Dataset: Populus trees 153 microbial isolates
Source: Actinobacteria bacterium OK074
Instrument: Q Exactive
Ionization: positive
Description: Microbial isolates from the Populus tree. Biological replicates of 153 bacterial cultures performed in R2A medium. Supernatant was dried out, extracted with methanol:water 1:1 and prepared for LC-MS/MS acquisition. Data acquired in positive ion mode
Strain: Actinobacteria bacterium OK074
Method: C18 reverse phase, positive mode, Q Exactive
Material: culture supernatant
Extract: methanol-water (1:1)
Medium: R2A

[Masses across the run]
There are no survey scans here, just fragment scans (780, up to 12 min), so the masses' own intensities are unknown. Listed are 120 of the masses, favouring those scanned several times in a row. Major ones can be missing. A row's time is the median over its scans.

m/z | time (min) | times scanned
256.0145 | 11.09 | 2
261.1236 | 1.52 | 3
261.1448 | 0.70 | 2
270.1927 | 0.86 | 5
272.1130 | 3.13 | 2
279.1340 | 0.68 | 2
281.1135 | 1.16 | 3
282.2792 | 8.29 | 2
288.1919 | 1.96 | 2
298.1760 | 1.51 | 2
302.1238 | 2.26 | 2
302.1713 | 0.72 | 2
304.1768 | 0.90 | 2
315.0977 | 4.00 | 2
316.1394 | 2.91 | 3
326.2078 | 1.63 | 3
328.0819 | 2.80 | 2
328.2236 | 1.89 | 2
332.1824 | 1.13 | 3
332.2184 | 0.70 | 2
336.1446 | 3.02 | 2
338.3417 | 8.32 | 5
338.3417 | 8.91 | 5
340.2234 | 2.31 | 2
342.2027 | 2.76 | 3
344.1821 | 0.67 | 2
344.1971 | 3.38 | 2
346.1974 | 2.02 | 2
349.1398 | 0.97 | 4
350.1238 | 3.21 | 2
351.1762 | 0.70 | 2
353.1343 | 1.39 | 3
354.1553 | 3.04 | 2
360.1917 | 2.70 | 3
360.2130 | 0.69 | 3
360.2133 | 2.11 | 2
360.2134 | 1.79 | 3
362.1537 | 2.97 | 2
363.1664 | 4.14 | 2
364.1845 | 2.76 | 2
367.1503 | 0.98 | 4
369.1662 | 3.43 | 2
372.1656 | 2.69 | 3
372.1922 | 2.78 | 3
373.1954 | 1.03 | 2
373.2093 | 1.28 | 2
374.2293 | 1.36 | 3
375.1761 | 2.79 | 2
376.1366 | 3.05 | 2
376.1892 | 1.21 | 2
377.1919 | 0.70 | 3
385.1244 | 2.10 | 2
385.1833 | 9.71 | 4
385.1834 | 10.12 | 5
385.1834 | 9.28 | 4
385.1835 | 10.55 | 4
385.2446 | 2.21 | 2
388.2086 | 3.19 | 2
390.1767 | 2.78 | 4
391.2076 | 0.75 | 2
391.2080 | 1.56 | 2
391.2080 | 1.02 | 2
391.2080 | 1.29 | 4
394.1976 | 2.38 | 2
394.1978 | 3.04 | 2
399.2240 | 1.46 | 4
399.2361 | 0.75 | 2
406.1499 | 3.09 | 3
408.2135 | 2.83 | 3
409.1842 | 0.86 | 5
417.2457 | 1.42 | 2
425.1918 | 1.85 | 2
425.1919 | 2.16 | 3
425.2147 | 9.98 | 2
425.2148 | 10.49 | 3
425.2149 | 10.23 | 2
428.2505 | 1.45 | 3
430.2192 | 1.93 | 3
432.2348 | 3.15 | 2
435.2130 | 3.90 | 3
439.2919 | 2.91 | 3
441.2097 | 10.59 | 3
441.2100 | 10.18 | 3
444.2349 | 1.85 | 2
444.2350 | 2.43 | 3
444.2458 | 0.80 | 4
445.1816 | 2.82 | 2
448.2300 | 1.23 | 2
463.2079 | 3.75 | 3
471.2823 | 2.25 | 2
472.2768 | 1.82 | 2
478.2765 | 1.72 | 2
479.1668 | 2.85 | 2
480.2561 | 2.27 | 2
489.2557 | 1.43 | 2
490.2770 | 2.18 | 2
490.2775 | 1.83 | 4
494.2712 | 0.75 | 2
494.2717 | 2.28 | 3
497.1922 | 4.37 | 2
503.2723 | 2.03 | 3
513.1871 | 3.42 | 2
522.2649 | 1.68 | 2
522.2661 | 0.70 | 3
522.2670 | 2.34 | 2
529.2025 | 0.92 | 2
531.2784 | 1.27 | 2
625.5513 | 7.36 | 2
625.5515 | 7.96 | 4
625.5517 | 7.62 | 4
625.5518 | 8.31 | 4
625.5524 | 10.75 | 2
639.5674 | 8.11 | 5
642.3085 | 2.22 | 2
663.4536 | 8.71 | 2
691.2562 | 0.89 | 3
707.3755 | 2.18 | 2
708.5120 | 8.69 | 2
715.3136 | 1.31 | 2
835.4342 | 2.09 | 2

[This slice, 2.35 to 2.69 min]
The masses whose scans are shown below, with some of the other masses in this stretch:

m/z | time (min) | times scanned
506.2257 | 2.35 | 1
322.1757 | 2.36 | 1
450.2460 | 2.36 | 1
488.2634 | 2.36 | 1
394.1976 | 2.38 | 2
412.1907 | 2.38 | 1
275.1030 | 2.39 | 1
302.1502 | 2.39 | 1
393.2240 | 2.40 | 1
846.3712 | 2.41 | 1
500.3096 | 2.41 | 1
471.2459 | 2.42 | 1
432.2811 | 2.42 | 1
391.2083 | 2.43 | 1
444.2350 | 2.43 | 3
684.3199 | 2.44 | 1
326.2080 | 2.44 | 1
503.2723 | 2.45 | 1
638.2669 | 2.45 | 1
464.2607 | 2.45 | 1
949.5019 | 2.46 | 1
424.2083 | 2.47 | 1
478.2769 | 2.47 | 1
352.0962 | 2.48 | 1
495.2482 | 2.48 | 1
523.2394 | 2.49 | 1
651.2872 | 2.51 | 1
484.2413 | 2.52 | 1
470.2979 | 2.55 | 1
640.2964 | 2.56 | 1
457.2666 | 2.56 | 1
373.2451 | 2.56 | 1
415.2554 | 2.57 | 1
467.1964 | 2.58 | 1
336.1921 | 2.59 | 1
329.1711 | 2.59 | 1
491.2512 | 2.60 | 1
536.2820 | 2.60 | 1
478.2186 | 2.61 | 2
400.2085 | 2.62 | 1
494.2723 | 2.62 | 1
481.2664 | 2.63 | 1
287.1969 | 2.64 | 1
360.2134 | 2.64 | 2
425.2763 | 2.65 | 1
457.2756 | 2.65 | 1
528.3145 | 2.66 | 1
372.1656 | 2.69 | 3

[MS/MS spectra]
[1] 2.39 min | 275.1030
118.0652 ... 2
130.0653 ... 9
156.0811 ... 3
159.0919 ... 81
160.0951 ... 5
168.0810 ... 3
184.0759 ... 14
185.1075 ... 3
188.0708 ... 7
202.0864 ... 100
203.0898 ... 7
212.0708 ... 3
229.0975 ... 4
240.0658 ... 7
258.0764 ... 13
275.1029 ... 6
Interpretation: Likely formula C14H14N2O4 ([M+H]+, ion C14H15N2O4+). Estimated probability 0.98.
Fragment ions:
  130.0653: C9H8N+
  159.0919: C10H11N2+
  184.0759: C12H10NO+ (loss of C2H5NO3)
  188.0708: C11H10NO2+ (loss of C3H5NO2)
  202.0864: C12H12NO2+ (loss of C2H3NO2)
  240.0658: C14H10NO3+ (loss of H2O + NH3)
  258.0764: C14H12NO4+ (loss of NH3)
  275.1029: C14H15N2O4+ (precursor)
Chance of each structure for C14H14N2O4 [M+H]+:
  CC1(C(=O)O)NC(C(=O)O)Cc2c1[nH]c1ccccc21 (0.31)
  O=C(O)CC1NC(C(=O)O)Cc2c1[nH]c1ccccc21 (in silico) (0.09)
  3-(1H-indol-3-yl)-2-(2-oxopropanoylamino)propanoic acid, CC(=O)C(=O)NC(Cc1c[nH]c2ccccc12)C(=O)O (in silico) (0.03)
  not listed (0.57)

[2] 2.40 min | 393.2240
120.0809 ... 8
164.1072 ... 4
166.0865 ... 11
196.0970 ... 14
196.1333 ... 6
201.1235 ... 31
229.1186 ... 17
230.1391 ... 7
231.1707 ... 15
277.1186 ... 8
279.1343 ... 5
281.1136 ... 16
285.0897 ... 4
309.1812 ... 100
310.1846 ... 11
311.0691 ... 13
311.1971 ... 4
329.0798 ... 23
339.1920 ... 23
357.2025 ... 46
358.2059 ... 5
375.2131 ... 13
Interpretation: Tentative composition C17H33N2O8+. Estimated probability 0.67.
Fragment ions:
  166.0865: C9H12NO2+
  196.0970: C10H14NO3+
  196.1333: C11H18NO2+
  201.1235: C9H17N2O3+
  229.1186: C10H17N2O4+
  230.1391: C11H20NO4+
  231.1707: C11H23N2O3+
  277.1186: C14H17N2O4+
  279.1343: C14H19N2O4+
  309.1812: C16H25N2O4+
  339.1920: C17H27N2O5+ (loss of 3 H2O)
  357.2025: C17H29N2O6+ (loss of 2 H2O)
  375.2131: C17H31N2O7+ (loss of H2O)

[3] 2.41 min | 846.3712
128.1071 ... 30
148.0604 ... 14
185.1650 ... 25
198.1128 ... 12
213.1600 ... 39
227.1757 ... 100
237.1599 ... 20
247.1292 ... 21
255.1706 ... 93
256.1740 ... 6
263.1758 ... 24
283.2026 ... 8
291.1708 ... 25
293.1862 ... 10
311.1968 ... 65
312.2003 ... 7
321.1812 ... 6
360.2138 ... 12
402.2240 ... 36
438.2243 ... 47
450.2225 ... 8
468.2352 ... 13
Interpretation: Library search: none. No confident formula. Low-mass fragments fit 148.0604 C5H10NO4+, 128.1071 C7H14NO+.

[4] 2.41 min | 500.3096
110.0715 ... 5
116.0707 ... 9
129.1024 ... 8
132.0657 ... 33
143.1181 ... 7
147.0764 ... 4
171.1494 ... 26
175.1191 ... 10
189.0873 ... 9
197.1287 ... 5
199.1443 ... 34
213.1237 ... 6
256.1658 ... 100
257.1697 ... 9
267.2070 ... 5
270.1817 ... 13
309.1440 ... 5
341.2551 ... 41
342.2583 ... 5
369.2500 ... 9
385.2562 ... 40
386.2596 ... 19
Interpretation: Tentative composition C23H42N5O7+. Estimated probability 0.64.
Fragment ions:
  110.0715: C5H8N3+
  116.0707: C5H10NO2+
  132.0657: C5H10NO3+
  143.1181: C7H15N2O+
  147.0764: C5H11N2O3+
  171.1494: C9H19N2O+
  175.1191: C6H15N4O2+
  189.0873: C7H13N2O4+
  197.1287: C10H17N2O2+
  199.1443: C10H19N2O2+
  213.1237: C10H17N2O3+
  256.1658: C12H22N3O3+
  267.2070: C15H27N2O2+
  270.1817: C13H24N3O3+
  309.1440: C15H21N2O5+
  341.2551: C17H33N4O3+
  369.2500: C18H33N4O4+
  385.2562: C19H35N3O5+•

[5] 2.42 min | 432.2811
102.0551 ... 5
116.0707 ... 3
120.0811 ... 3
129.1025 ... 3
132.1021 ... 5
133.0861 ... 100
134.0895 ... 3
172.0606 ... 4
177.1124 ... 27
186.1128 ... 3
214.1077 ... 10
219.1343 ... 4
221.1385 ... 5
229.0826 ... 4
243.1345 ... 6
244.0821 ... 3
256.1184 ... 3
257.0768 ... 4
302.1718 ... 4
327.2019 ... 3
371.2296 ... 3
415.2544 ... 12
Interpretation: Likely Nonaethylene glycol, OCCOCCOCCOCCOCCOCCOCCOCCOCCO or a close isomer (C18H38O10, [M+NH4]+). Estimated probability 0.80. Likely class: Organooxygen compounds.
Fragment ions:
  133.0861: C6H13O3+
  172.0606: C7H10NO4+
  177.1124: C8H17O4+
  214.1077: C10H16NO4+
  221.1385: C10H21O5+
  415.2544: C18H39O10+ (loss of NH3)
Chance of each structure for C18H38O10 [M+NH4]+:
  Nonaethylene glycol, OCCOCCOCCOCCOCCOCCOCCOCCOCCO (0.36)
  not listed (0.64)

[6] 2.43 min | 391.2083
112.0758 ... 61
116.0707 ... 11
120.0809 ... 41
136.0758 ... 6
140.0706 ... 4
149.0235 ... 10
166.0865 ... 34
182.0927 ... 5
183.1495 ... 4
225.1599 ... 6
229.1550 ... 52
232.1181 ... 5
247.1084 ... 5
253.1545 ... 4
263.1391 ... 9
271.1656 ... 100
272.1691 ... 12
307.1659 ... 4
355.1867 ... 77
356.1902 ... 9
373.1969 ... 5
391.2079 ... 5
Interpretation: Likely formula C17H30N2O8 ([M+H]+, ion C17H31N2O8+). Estimated probability 0.88. Likely class: Carboxylic acids and derivatives.
Fragment ions:
  112.0758: C6H10NO+
  116.0707: C5H10NO2+
  136.0758: C8H10NO+
  140.0706: C7H10NO2+
  149.0235: C8H5O3+
  166.0865: C9H12NO2+
  183.1495: C10H19N2O+
  225.1599: C12H21N2O2+
  229.1550: C11H21N2O3+
  232.1181: C10H18NO5+
  253.1545: C13H21N2O3+
  263.1391: C14H19N2O3+
  271.1656: C13H23N2O4+
  307.1659: C16H23N2O4+
  355.1867: C17H27N2O6+ (loss of 2 H2O)
  373.1969: C17H29N2O7+ (loss of H2O)
  391.2079: C17H31N2O8+ (precursor)

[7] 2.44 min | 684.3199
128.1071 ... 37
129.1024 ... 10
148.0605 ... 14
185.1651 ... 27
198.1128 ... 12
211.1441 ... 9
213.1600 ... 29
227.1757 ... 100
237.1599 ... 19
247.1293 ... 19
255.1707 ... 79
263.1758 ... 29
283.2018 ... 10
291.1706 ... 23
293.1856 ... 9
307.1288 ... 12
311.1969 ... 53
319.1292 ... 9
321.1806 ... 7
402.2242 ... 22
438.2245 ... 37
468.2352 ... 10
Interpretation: Tentative composition C29H46N7O12+. Another ion of the same compound would help confirm this. Estimated probability 0.76.
Fragment ions:
  128.1071: C7H14NO+
  148.0605: C5H10NO4+
  185.1651: C10H21N2O+
  198.1128: C10H16NO3+
  211.1441: C11H19N2O2+
  213.1600: C11H21N2O2+
  227.1757: C12H23N2O2+
  237.1599: C13H21N2O2+
  247.1293: C10H19N2O5+
  255.1707: C13H23N2O3+
  263.1758: C15H23N2O2+
  283.2018: C15H27N2O3+
  291.1706: C16H23N2O3+
  293.1856: C16H25N2O3+
  307.1288: C15H19N2O5+
  311.1969: C16H27N2O4+
  319.1292: C16H19N2O5+
  321.1806: C17H25N2O4+
  438.2245: C21H32N3O7+
  468.2352: C22H34N3O8+

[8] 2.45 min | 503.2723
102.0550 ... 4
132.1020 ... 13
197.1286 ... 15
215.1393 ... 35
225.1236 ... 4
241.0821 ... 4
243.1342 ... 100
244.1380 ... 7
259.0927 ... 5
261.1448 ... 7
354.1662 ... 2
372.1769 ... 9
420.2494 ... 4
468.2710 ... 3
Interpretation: [M+H]+ of C22H38N4O9; a weak lead is CC(C)CC(N)C(=O)NC(CCC(=O)O)C(=O)NC(CCC(=O)O)C(=O)NC(CC(C)C)C(=O)O or something close to it. Estimated probability 0.51. Likely class: Polypeptides.
Fragment ions:
  132.1020: C6H14NO2+
  197.1286: C10H17N2O2+
  215.1393: C10H19N2O3+
  225.1236: C11H17N2O3+
  241.0821: C10H13N2O5+
  243.1342: C11H19N2O4+
  259.0927: C10H15N2O6+
  261.1448: C11H21N2O5+
  372.1769: C16H26N3O7+
Chance of each structure for C22H38N4O9 [M+H]+:
  CC(C)CC(N)C(=O)NC(CCC(=O)O)C(=O)NC(CCC(=O)O)C(=O)NC(CC(C)C)C(=O)O (0.16)
  not listed (0.84)

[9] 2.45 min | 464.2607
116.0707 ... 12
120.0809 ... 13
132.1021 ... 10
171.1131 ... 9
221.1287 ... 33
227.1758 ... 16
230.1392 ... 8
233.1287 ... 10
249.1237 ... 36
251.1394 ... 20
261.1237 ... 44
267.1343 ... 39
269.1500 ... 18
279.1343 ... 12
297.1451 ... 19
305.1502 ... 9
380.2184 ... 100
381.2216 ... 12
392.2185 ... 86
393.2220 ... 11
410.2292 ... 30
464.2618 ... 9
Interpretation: Tentative composition C20H38N3O9+. Another ion of the same compound would help confirm this. Estimated probability 0.72.
Fragment ions:
  116.0707: C5H10NO2+
  132.1021: C6H14NO2+
  171.1131: C8H15N2O2+
  221.1287: C12H17N2O2+
  227.1758: C12H23N2O2+
  230.1392: C11H20NO4+
  233.1287: C13H17N2O2+
  249.1237: C13H17N2O3+
  251.1394: C13H19N2O3+
  269.1500: C13H21N2O4+
  380.2184: C19H30N3O5+
  392.2185: C20H30N3O5+
  410.2292: C20H32N3O6+ (loss of 3 H2O)
  464.2618: C20H38N3O9+ (precursor)

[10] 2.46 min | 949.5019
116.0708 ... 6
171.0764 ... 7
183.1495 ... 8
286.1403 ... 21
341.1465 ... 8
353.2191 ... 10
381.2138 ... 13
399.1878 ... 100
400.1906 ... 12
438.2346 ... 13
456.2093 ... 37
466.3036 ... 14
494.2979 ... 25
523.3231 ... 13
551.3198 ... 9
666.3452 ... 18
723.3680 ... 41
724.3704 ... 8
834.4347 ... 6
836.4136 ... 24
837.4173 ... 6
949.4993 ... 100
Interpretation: Tentative composition C43H69N10O14+. Estimated probability 0.53.
Fragment ions:
  116.0708: C5H10NO2+
  171.0764: C7H11N2O3+
  183.1495: C10H19N2O+
  286.1403: C12H20N3O5+
  723.3680: C32H51N8O11+
  834.4347: C38H60N9O12+
  836.4136: C37H58N9O13+
  949.4993: C43H69N10O14+ (precursor)

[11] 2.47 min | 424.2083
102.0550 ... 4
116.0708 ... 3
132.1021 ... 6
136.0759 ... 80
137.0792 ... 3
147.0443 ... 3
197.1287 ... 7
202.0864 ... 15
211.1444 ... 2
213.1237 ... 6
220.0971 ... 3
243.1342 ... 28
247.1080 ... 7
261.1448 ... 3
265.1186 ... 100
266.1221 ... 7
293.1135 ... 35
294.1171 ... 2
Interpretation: [M+H]+ of C20H29N3O7; a weak lead is Tyr-Leu-Glu, CC(C)CC(NC(=O)C(N)Cc1ccc(O)cc1)C(=O)NC(CCC(=O)O)C(=O)O or something close to it. Estimated probability 0.51.
Fragment ions:
  132.1021: C6H14NO2+
  136.0759: C8H10NO+
  197.1287: C10H17N2O2+
  202.0864: C12H12NO2+
  213.1237: C10H17N2O3+
  243.1342: C11H19N2O4+
  247.1080: C13H15N2O3+
  265.1186: C13H17N2O4+
  293.1135: C14H17N2O5+

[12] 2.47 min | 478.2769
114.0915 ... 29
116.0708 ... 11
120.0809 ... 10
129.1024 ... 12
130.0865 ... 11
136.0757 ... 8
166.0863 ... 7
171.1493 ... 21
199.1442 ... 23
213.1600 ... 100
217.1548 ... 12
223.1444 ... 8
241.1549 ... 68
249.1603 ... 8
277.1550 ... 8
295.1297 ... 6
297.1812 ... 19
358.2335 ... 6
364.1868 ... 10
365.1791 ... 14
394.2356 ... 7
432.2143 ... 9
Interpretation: Tentative composition C21H40N3O9+. Estimated probability 0.52.
Fragment ions:
  114.0915: C6H12NO+
  116.0708: C5H10NO2+
  130.0865: C6H12NO2+
  136.0757: C8H10NO+
  166.0863: C9H12NO2+
  171.1493: C9H19N2O+
  199.1442: C10H19N2O2+
  213.1600: C11H21N2O2+
  217.1548: C10H21N2O3+
  223.1444: C12H19N2O2+
  241.1549: C12H21N2O3+
  249.1603: C14H21N2O2+
  297.1812: C15H25N2O4+
  358.2335: C17H32N3O5+
  364.1868: C18H26N3O5+

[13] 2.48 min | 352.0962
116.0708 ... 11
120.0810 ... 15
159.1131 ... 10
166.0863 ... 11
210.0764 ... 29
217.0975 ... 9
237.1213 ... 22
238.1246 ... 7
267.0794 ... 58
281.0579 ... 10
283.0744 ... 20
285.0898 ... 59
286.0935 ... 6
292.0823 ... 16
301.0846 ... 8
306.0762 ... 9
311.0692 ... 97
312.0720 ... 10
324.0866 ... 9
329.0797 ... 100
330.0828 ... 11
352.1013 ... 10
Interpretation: Tentative composition C15H18N3O5S+. Another ion of the same compound would help confirm this. Estimated probability 0.72.
Fragment ions:
  116.0708: C5H10NO2+
  166.0863: C9H12NO2+
  210.0764: C10H12NO4+
  217.0975: C12H13N2O2+
  267.0794: C12H15N2O3S+ (loss of C3H3NO2)
  283.0744: C12H15N2O4S+ (loss of C3H3NO)
  285.0898: C12H17N2O4S+ (loss of C3HNO)
  311.0692: C13H15N2O5S+ (loss of C2H3N)

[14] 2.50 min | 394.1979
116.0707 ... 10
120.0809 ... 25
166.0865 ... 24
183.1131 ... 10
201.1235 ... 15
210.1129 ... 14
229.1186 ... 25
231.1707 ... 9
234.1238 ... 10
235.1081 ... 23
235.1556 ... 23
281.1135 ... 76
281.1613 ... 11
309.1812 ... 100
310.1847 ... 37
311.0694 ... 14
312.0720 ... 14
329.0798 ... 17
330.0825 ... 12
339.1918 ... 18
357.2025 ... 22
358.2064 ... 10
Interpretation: Tentative composition C19H28N3O6+. This scan alone may not settle the call. Estimated probability 0.64.
Fragment ions:
  116.0707: C5H10NO2+
  166.0865: C9H12NO2+
  183.1131: C9H15N2O2+
  201.1235: C9H17N2O3+
  210.1129: C11H16NO3+
  229.1186: C10H17N2O4+
  231.1707: C11H23N2O3+
  234.1238: C12H16N3O2+
  235.1081: C12H15N2O3+
  281.1135: C13H17N2O5+
  309.1812: C16H25N2O4+ (loss of C3H3NO2)
  339.1918: C17H27N2O5+ (loss of C2HNO)

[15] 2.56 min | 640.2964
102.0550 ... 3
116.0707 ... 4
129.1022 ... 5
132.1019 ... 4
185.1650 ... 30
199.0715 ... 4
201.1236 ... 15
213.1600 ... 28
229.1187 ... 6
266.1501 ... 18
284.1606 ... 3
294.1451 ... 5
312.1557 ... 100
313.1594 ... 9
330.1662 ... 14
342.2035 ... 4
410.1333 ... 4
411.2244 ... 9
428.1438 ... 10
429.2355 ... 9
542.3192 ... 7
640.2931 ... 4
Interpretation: Likely formula C25H46N5O12P ([M+H]+, ion C25H47N5O12P+). Estimated probability 0.95. Likely class: Carboxylic acids and derivatives.
Fragment ions:
  185.1650: C10H21N2O+
  201.1236: C9H17N2O3+
  213.1600: C11H21N2O2+
  229.1187: C10H17N2O4+
  266.1501: C13H20N3O3+
  294.1451: C14H20N3O4+
  312.1557: C14H22N3O5+
  330.1662: C14H24N3O6+
  410.1333: C14H25N3O9P+
  411.2244: C19H31N4O6+
  428.1438: C14H27N3O10P+
  542.3192: C25H44N5O8+ (loss of H3PO4)
  640.2931: C25H47N5O12P+ (precursor)

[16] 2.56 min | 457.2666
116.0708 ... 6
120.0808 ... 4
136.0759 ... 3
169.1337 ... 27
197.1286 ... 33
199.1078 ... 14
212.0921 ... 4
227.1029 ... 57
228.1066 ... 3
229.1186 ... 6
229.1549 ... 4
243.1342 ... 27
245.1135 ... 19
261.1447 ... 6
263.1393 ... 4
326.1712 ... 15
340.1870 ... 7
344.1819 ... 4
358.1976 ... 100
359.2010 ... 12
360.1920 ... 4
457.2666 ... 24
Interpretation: Likely formula C21H36N4O7 ([M+H]+, ion C21H37N4O7+). Estimated probability 0.99.
Fragment ions:
  116.0708: C5H10NO2+
  169.1337: C9H17N2O+
  197.1286: C10H17N2O2+
  199.1078: C9H15N2O3+
  227.1029: C10H15N2O4+
  229.1186: C10H17N2O4+
  229.1549: C11H21N2O3+
  243.1342: C11H19N2O4+
  245.1135: C10H17N2O5+
  261.1447: C11H21N2O5+
  326.1712: C15H24N3O5+
  340.1870: C16H26N3O5+
  344.1819: C15H26N3O6+
  358.1976: C16H28N3O6+ (loss of C5H9NO)
  360.1920: C19H26N3O4+
  457.2666: C21H37N4O7+ (precursor)

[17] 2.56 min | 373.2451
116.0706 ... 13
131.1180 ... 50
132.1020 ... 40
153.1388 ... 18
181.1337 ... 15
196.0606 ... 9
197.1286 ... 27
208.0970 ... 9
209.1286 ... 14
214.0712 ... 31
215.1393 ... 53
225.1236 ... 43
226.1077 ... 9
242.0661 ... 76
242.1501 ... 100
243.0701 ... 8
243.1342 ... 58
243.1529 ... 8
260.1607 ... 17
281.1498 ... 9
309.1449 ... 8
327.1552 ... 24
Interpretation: Likely formula C17H32N4O5 ([M+H]+, ion C17H33N4O5+). Estimated probability 1.00.
Fragment ions:
  116.0706: C5H10NO2+
  131.1180: C6H15N2O+
  132.1020: C6H14NO2+
  153.1388: C9H17N2+
  181.1337: C10H17N2O+
  196.0606: C9H10NO4+
  197.1286: C10H17N2O2+
  209.1286: C11H17N2O2+
  214.0712: C9H12NO5+
  215.1393: C10H19N2O3+
  225.1236: C11H17N2O3+
  226.1077: C11H16NO4+
  242.1501: C11H20N3O3+
  243.1342: C11H19N2O4+
  260.1607: C11H22N3O4+
  281.1498: C14H21N2O4+

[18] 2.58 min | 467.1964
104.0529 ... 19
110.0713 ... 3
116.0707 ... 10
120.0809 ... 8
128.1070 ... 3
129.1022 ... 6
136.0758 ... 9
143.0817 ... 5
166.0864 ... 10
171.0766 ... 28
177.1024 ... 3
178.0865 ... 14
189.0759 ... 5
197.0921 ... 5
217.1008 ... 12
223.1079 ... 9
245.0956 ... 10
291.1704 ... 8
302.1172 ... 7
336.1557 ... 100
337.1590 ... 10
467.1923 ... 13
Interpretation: Likely formula C21H30N4O6S ([M+H]+, ion C21H31N4O6S+). Estimated probability 0.99. Likely class: Carboxylic acids and derivatives.
Fragment ions:
  104.0529: C4H10NS+
  116.0707: C5H10NO2+
  136.0758: C8H10NO+
  143.0817: C6H11N2O2+
  166.0864: C9H12NO2+
  171.0766: C7H11N2O3+
  178.0865: C10H12NO2+
  189.0759: C8H13O5+
  197.0921: C9H13N2O3+
  223.1079: C11H15N2O3+
  291.1704: C16H23N2O3+
  336.1557: C16H22N3O5+
  467.1923: C21H31N4O6S+ (precursor)
Chance of each structure for C21H30N4O6S [M+H]+:
  CSCCC(N)C(=O)N1CC(O)CC1C(=O)NCC(=O)NC(Cc1ccccc1)C(=O)O (in silico) (0.17)
  not listed (0.83)

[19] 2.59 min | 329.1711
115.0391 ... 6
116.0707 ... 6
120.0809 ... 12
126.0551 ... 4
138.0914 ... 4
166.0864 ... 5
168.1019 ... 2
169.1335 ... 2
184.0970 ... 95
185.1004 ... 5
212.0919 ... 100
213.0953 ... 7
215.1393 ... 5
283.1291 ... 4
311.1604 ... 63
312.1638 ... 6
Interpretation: Likely formula C15H24N2O6 ([M+H]+, ion C15H25N2O6+). Estimated probability 1.00. Likely class: Carboxylic acids and derivatives.
Fragment ions:
  115.0391: C5H7O3+
  116.0707: C5H10NO2+
  126.0551: C6H8NO2+
  166.0864: C9H12NO2+
  184.0970: C9H14NO3+
  212.0919: C10H14NO4+
  215.1393: C10H19N2O3+
  311.1604: C15H23N2O5+ (loss of H2O)
Chance of each structure for C15H24N2O6 [M+H]+:
  CC(C)C(NC(=O)C1CCCN1C(=O)CCCC(=O)O)C(=O)O (in silico) (0.21)
  not listed (0.79)

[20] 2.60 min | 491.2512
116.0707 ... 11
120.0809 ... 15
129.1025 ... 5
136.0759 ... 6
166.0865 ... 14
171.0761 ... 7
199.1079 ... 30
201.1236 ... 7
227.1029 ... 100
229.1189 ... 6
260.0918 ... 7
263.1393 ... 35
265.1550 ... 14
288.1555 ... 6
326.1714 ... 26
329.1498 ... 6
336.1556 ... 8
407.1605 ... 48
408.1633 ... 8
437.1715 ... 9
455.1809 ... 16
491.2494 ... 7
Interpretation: Likely formula C24H34N4O7 ([M+H]+, ion C24H35N4O7+). This scan alone may not settle the call. Estimated probability 0.92.
Fragment ions:
  116.0707: C5H10NO2+
  136.0759: C8H10NO+
  166.0865: C9H12NO2+
  171.0761: C7H11N2O3+
  199.1079: C9H15N2O3+
  201.1236: C9H17N2O3+
  227.1029: C10H15N2O4+
  229.1189: C10H17N2O4+
  260.0918: C14H14NO4+
  263.1393: C14H19N2O3+
  265.1550: C14H21N2O3+
  288.1555: C12H22N3O5+
  326.1714: C15H24N3O5+
  329.1498: C18H21N2O4+
  336.1556: C16H22N3O5+
  491.2494: C24H35N4O7+ (precursor)

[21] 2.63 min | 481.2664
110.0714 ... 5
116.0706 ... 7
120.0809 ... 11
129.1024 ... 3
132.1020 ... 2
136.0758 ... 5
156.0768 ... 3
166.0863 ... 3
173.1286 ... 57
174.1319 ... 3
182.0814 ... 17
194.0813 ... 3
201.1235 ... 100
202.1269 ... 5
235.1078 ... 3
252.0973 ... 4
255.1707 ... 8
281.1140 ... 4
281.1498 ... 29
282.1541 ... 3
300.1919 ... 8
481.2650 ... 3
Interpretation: Likely formula C23H36N4O7 ([M+H]+, ion C23H37N4O7+). Estimated probability 0.98. Likely class: Polypeptides.
Fragment ions:
  110.0714: C5H8N3+
  116.0706: C5H10NO2+
  136.0758: C8H10NO+
  173.1286: C8H17N2O2+
  182.0814: C9H12NO3+
  201.1235: C9H17N2O3+
  255.1707: C13H23N2O3+
  281.1140: C13H17N2O5+
  281.1498: C14H21N2O4+
  300.1919: C14H26N3O4+
  481.2650: C23H37N4O7+ (precursor)
Chance of each structure for C23H36N4O7 [M+H]+:
  CCC(C)C(NC(=O)C(N)CO)C(=O)NC(C(=O)NC(Cc1ccc(O)cc1)C(=O)O)C(C)C (in silico) (0.06)
  CC(C)CC(NC(=O)C(N)CO)C(=O)NC(C(=O)NC(Cc1ccc(O)cc1)C(=O)O)C(C)C (in silico) (0.04)
  not listed (0.90)

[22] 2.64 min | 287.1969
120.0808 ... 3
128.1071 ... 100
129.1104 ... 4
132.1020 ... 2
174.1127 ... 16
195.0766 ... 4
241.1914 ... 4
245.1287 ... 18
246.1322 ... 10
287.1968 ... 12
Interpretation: Likely formula C14H26N2O4 ([M+H]+, ion C14H27N2O4+). Estimated probability 0.98. Likely class: Carboxylic acids and derivatives.
Fragment ions:
  128.1071: C7H14NO+
  174.1127: C8H16NO3+
  241.1914: C13H25N2O2+ (loss of CH2O2)
  287.1968: C14H27N2O4+ (precursor)

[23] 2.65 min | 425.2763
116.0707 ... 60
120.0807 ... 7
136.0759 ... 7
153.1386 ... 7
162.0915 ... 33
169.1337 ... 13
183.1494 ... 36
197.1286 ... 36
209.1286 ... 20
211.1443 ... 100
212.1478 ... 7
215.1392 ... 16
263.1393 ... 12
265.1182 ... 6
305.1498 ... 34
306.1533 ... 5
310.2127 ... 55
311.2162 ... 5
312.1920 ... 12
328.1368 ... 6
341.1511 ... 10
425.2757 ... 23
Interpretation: Likely formula C21H36N4O5 ([M+H]+, ion C21H37N4O5+). Estimated probability 0.94.
Fragment ions:
  116.0707: C5H10NO2+
  136.0759: C8H10NO+
  153.1386: C9H17N2+
  162.0915: C10H12NO+
  169.1337: C9H17N2O+
  183.1494: C10H19N2O+
  197.1286: C10H17N2O2+
  209.1286: C11H17N2O2+
  211.1443: C11H19N2O2+
  215.1392: C10H19N2O3+
  263.1393: C14H19N2O3+
  265.1182: C13H17N2O4+
  310.2127: C16H28N3O3+
  312.1920: C15H26N3O4+
  425.2757: C21H37N4O5+ (precursor)
Chance of each structure for C21H36N4O5 [M+H]+:
  CC(C)CC(N)C(=O)N1CCCC1C(=O)NC(C(=O)N1CCCC1C(=O)O)C(C)C (in silico) (0.07)
  CCC(C)C(N)C(=O)N1CCCC1C(=O)NC(C(=O)N1CCCC1C(=O)O)C(C)C (in silico) (0.05)
  not listed (0.88)

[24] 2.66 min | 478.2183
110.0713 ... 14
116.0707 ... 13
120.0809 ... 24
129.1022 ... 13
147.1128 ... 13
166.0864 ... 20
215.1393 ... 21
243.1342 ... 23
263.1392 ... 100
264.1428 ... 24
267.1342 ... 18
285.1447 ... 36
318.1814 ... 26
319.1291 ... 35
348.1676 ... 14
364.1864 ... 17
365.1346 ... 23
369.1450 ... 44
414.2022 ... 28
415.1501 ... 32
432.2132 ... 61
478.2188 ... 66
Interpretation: Likely formula C23H31N3O8 ([M+H]+, ion C23H32N3O8+). Estimated probability 0.97.
Fragment ions:
  110.0713: C5H8N3+
  116.0707: C5H10NO2+
  147.1128: C6H15N2O2+
  166.0864: C9H12NO2+
  215.1393: C10H19N2O3+
  243.1342: C11H19N2O4+
  263.1392: C14H19N2O3+
  267.1342: C13H19N2O4+
  285.1447: C13H21N2O5+
  318.1814: C17H24N3O3+
  319.1291: C16H19N2O5+
  348.1676: C18H24N2O5+•
  364.1864: C18H26N3O5+
  365.1346: C17H21N2O7+
  369.1450: C20H21N2O5+
  414.2022: C22H28N3O5+ (loss of CH2O2 + H2O)
  415.1501: C21H23N2O7+
  432.2132: C22H30N3O6+ (loss of CH2O2)
  478.2188: C23H32N3O8+ (precursor)

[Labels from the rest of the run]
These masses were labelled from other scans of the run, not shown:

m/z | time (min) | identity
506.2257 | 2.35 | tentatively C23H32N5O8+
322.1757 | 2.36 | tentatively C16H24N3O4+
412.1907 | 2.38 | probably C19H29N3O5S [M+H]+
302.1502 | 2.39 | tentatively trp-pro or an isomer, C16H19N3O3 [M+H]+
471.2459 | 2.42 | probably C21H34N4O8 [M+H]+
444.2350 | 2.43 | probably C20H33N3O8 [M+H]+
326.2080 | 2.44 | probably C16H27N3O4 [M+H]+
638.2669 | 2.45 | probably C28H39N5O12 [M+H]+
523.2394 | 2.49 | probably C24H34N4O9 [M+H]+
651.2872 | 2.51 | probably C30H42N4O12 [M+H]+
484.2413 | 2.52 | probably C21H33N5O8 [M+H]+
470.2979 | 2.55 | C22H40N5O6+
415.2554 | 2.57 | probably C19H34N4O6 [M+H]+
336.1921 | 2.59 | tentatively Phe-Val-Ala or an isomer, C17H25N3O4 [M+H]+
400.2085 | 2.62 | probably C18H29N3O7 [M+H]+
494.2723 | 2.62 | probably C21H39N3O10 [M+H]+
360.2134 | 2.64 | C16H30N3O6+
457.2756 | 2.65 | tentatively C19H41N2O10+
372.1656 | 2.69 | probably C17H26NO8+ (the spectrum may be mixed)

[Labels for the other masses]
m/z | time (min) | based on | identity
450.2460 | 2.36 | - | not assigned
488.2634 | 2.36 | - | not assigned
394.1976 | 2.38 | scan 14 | tentatively C19H28N3O6+
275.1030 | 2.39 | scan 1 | probably C14H14N2O4 [M+H]+
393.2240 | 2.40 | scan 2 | tentatively C17H33N2O8+
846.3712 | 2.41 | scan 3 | not assigned
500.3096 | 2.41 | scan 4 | tentatively C23H42N5O7+
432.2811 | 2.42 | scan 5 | likely Nonaethylene glycol or an isomer, C18H38O10 [M+NH4]+, usually a lab contaminant
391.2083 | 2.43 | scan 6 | probably C17H30N2O8 [M+H]+
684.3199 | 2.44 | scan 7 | tentatively C29H46N7O12+
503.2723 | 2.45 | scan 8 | tentatively CC(C)CC(N)C(=O)NC(CCC(=O)O)C(=O)NC(CCC(=O)O)C(=O)NC(CC(C)C)C(=O)O or an isomer, C22H38N4O9 [M+H]+
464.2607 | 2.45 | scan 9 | tentatively C20H38N3O9+
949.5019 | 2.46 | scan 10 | tentatively C43H69N10O14+
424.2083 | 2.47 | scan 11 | tentatively Tyr-Leu-Glu or an isomer, C20H29N3O7 [M+H]+
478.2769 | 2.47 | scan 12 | tentatively C21H40N3O9+
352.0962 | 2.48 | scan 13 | tentatively C15H18N3O5S+
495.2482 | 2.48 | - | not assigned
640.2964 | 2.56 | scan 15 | probably C25H46N5O12P [M+H]+
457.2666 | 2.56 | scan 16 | probably C21H36N4O7 [M+H]+
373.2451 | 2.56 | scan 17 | probably C17H32N4O5 [M+H]+
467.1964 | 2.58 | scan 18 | probably C21H30N4O6S [M+H]+
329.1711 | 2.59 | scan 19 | probably C15H24N2O6 [M+H]+
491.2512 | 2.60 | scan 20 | probably C24H34N4O7 [M+H]+
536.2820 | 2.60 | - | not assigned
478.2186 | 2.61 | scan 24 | probably C23H31N3O8 [M+H]+
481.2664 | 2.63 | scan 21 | probably C23H36N4O7 [M+H]+
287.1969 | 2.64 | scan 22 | probably C14H26N2O4 [M+H]+
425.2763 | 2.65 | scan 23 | probably C21H36N4O5 [M+H]+
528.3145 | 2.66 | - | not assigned